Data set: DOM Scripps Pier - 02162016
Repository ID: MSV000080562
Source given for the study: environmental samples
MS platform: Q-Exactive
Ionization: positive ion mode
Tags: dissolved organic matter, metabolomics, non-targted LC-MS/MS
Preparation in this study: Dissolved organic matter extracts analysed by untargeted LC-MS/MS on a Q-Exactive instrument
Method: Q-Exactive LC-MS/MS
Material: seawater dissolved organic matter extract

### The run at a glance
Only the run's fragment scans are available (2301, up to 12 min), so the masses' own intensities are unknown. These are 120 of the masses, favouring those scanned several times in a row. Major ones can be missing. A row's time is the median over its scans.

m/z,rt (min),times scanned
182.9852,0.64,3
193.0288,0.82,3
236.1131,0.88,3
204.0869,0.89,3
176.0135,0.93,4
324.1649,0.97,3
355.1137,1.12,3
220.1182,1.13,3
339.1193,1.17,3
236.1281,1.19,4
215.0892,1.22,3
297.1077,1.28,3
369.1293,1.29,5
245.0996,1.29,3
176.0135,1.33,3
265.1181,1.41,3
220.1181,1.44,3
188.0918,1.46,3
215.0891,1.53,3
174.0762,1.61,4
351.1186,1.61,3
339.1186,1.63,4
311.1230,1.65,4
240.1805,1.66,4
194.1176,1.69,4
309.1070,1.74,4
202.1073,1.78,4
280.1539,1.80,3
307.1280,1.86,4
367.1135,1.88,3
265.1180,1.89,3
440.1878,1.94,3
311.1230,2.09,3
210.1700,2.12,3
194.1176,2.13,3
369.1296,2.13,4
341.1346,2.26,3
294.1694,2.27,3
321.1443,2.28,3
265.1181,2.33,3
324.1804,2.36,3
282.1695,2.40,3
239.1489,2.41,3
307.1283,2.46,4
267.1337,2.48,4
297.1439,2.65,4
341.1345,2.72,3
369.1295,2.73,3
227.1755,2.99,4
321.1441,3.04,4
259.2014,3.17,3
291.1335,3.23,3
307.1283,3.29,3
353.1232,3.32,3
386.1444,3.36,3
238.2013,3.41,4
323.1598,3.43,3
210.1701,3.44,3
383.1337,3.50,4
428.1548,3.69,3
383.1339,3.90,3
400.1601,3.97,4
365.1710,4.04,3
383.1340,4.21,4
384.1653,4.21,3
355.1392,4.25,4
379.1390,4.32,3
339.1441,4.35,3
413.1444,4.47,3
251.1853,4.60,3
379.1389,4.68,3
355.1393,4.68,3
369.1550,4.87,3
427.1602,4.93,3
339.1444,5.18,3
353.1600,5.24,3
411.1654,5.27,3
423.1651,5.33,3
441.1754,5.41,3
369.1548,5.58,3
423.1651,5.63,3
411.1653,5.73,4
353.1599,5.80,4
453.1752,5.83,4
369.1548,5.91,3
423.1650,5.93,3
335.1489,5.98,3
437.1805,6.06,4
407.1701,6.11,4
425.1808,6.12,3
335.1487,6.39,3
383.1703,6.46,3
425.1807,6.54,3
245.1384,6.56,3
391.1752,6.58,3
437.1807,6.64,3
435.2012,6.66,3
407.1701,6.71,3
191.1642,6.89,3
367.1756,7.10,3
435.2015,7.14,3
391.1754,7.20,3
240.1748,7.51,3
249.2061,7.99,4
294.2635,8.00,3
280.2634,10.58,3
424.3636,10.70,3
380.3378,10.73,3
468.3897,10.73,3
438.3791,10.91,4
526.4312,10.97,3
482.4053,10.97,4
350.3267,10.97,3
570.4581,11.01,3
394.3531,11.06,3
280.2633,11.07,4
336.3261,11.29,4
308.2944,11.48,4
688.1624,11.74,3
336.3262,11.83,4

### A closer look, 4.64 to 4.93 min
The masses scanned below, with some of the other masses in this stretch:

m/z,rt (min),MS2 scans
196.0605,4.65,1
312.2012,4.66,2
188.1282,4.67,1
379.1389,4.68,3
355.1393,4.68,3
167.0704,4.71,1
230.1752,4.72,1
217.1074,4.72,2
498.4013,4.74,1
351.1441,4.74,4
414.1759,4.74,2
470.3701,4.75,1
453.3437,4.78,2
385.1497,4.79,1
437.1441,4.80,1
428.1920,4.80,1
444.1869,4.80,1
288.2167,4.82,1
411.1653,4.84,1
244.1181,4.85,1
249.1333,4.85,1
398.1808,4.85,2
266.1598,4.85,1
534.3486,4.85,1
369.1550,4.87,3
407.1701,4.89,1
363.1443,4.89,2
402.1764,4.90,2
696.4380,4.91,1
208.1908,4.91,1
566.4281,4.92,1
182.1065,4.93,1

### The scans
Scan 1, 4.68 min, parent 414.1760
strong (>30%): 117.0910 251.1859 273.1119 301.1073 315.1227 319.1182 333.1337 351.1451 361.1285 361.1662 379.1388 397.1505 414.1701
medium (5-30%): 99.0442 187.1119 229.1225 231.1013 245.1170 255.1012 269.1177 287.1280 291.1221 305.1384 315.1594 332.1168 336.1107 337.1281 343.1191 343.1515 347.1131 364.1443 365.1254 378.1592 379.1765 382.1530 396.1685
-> Fragments: 397.1505 C19H25O9+, 379.1388 C19H23O8+, 361.1285 C19H21O7+, 351.1451 C18H23O7+, 333.1337 C18H21O6+, 315.1227 C18H19O5+. C19H28NO9+; most likely C19H24O9 as [M+NH4]+. No structure assigned.

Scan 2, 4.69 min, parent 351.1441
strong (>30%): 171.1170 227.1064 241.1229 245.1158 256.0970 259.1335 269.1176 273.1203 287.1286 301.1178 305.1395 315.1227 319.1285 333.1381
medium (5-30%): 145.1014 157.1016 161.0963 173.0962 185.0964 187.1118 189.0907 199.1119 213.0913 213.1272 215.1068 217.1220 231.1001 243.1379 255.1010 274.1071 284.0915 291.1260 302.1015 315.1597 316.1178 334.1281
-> Losses from the precursor: 2 H2O to 315.1227, CH2O2 to 305.1395, CH2O2 + H2O to 287.1286, C6H10O5 to 189.0907. By mass alone: 171.1170 C13H15+, 157.1016 C12H13+, 145.1014 C11H13+.

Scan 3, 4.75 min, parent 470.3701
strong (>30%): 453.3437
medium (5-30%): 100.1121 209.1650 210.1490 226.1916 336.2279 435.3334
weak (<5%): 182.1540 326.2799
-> Losses from the precursor: NH3 to 453.3437, H2O + NH3 to 435.3334. [M+NH4]+ of C24H44N4O4; best candidate, uncertain: O=C1CCCCC(=O)NCCCCCCNC(=O)CCCCC(=O)NCCCCCCN1. Likely class: Lactams.
Possible structures for C24H44N4O4 [M+NH4]+ (probability):
- O=C1CCCCC(=O)NCCCCCCNC(=O)CCCCC(=O)NCCCCCCN1, p=68%
- something else, p=32%

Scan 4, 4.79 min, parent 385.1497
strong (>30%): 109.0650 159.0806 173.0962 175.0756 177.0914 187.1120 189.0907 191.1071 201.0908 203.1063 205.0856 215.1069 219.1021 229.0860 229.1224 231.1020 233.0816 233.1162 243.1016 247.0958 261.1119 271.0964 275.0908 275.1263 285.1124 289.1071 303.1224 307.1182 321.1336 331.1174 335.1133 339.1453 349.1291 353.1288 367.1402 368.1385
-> Ion formula C18H25O9+; adduct and structure open.

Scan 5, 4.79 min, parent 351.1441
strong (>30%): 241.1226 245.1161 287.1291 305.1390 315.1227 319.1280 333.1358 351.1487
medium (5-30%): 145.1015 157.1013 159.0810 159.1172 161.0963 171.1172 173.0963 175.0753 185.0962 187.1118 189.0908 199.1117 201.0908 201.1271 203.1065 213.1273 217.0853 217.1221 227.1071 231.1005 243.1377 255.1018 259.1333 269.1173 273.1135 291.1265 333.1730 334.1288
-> Losses from the precursor: 2 H2O to 315.1227, CH2O2 to 305.1390, CH2O2 + H2O to 287.1291, C6H10O5 to 189.0908. By mass alone: 171.1172 C13H15+, 159.1172 C12H15+, 157.1013 C12H13+, 145.1015 C11H13+.

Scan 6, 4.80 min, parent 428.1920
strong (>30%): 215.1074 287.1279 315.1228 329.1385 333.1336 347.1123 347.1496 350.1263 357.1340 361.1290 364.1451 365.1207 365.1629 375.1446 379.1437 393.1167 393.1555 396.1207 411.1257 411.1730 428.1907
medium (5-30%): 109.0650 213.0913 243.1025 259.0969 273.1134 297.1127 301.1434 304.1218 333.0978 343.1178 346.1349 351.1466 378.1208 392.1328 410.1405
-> Peaks explained: 393.1555 C20H25O8+, 375.1446 C20H23O7+. C20H30NO9+; most likely C20H26O9 as [M+NH4]+. No structure assigned.

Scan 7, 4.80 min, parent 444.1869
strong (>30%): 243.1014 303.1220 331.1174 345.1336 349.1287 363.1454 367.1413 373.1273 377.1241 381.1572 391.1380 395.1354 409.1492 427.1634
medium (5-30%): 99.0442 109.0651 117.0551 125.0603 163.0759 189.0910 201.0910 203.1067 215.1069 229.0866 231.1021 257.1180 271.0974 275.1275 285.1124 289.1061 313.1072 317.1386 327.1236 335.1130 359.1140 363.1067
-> Fragments: 409.1492 C20H25O9+, 391.1380 C20H23O8+, 363.1454 C19H23O7+. C20H30NO10+; most likely C20H26O10 as [M+NH4]+. No structure assigned.

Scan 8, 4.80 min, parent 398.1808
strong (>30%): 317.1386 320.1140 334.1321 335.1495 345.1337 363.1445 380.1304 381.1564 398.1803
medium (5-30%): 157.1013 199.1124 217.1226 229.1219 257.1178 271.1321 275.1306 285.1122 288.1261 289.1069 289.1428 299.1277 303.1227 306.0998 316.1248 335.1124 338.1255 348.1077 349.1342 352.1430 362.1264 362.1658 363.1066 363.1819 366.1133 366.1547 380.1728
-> Ion formula C19H28NO8+; adduct and structure open.

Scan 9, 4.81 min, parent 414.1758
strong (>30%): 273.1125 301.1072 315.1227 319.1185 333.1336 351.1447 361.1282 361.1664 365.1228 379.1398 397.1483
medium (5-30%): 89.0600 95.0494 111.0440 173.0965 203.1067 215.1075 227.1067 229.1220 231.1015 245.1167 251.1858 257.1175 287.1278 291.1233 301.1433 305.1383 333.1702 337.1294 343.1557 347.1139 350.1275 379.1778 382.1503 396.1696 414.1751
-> C19H28NO9+; most likely C19H24O9 as [M+NH4]+. No structure assigned.

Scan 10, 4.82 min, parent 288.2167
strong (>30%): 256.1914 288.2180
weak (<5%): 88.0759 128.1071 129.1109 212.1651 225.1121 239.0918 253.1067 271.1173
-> Ion formula C15H30NO4+; adduct and structure open.

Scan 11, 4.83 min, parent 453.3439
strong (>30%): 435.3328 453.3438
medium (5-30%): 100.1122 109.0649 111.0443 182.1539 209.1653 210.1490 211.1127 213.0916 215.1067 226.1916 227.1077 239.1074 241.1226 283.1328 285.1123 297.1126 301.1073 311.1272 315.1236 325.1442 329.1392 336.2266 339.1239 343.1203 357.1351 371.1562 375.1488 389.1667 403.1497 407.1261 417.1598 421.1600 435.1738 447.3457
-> Elutes with scan 3, and the two masses fit one molecule, C24H44N4O4, as [M+NH4]+ there and [M+H]+ here. That would make the ion C24H45N4O4+.

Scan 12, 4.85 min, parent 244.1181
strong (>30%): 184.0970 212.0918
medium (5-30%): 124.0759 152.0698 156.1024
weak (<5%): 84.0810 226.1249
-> C11H18NO5+; most likely C11H17NO5 as [M+H]+. No structure assigned. Likely class: Carboxylic acids and derivatives.

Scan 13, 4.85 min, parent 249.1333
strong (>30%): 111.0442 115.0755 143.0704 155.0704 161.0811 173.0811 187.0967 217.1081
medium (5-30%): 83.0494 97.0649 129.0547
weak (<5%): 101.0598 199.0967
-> Fragments: 143.0704 C7H11O3+, 115.0755 C6H11O2+, 111.0442 C6H7O2+. C11H21O6+; most likely C11H20O6 as [M+H]+. No structure assigned.
Possible structures for C11H20O6 [M+H]+ (probability):
- 6-O-[2-(2-hydroxyethoxy)ethyl] 1-O-methyl hexanedioate, COC(=O)CCCCC(=O)OCCOCCO (in silico), p=13%
- O=C(O)CCCCCC(=O)OCCOCCO (in silico), p=4%
- something else, p=83%

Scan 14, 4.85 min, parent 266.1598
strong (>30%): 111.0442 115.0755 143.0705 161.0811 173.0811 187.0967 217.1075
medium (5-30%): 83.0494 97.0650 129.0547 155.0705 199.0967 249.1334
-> Appears at about the same time as scan 13, and the two masses fit one molecule, C11H20O6, as [M+H]+ there and [M+NH4]+ here. So this ion is probably C11H24NO6+.
Possible structures for C11H20O6 [M+NH4]+ (probability):
- 6-O-[2-(2-hydroxyethoxy)ethyl] 1-O-methyl hexanedioate, COC(=O)CCCCC(=O)OCCOCCO (in silico), p=15%
- O=C(O)CCCCCC(=O)OCCOCCO (in silico), p=3%
- something else, p=82%

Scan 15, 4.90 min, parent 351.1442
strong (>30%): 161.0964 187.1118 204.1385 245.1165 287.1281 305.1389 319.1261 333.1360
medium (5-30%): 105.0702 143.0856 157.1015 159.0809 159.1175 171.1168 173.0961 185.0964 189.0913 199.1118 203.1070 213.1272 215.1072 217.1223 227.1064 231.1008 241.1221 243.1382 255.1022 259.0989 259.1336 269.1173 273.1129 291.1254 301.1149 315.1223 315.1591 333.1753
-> Losses from the precursor: 2 H2O to 315.1223, CH2O2 to 305.1389, CH2O2 + H2O to 287.1281, C6H10O5 to 189.0913. By mass alone: 171.1168 C13H15+, 159.1175 C12H15+, 157.1015 C12H13+, 143.0856 C11H11+, 105.0702 C8H9+.

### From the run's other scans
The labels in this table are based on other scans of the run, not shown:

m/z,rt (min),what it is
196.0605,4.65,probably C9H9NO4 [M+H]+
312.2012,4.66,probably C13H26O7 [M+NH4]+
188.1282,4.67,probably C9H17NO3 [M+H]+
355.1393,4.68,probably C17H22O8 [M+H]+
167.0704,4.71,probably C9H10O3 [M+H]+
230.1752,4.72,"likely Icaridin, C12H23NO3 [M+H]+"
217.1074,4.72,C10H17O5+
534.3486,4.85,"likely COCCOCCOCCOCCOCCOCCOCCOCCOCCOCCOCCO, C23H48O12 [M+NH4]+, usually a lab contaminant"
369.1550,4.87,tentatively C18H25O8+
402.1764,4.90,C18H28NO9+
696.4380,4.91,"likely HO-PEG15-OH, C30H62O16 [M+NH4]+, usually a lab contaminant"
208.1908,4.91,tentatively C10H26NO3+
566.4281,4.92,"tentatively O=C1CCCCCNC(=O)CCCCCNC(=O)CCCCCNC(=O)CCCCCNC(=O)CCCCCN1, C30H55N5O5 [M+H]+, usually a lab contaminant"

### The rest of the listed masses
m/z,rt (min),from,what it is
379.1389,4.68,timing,probably [M+H-H2O]+ of the molecule that gives 414.1759 (C19H24O9)
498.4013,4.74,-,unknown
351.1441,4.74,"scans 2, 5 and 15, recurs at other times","unknown (perhaps background, or a peak's tail)"
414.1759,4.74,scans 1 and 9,probably C19H24O9 [M+NH4]+
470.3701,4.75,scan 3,"tentatively O=C1CCCCC(=O)NCCCCCCNC(=O)CCCCC(=O)NCCCCCCN1, C24H44N4O4 [M+NH4]+, usually a lab contaminant"
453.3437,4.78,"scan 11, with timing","probably [M+H]+ of the molecule that gives 470.3701 (tentatively O=C1CCCCC(=O)NCCCCCCNC(=O)CCCCC(=O)NCCCCCCN1), usually a lab contaminant"
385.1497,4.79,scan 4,C18H25O9+
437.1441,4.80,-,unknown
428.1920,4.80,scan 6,probably C20H26O9 [M+NH4]+
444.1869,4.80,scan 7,probably C20H26O10 [M+NH4]+
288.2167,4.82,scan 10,C15H30NO4+
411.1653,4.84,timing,probably [M+H]+ of the molecule that gives 428.1920 (C20H26O9)
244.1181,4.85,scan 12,probably C11H17NO5 [M+H]+
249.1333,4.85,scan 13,probably C11H20O6 [M+H]+
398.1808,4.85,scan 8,C19H28NO8+
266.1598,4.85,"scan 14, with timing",probably [M+NH4]+ of the molecule that gives 249.1333 (C11H20O6)
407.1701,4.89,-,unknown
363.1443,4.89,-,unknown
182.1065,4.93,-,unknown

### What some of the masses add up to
- At 4.74 min, 2 masses probably come from one molecule, C19H24O9: 414.1759 [M+NH4]+ and 379.1389 [M+H-H2O]+.
- At 4.75 min, 2 masses probably come from one molecule, tentatively O=C1CCCCC(=O)NCCCCCCNC(=O)CCCCC(=O)NCCCCCCN1 (C24H44N4O4), usually a lab contaminant: 470.3701 [M+NH4]+ and 453.3437 [M+H]+.
- At 4.80 min, 2 masses probably come from one molecule, C20H26O9: 428.1920 [M+NH4]+ and 411.1653 [M+H]+.
- At 4.85 min, 2 masses probably come from one molecule, C11H20O6: 249.1333 [M+H]+ and 266.1598 [M+NH4]+.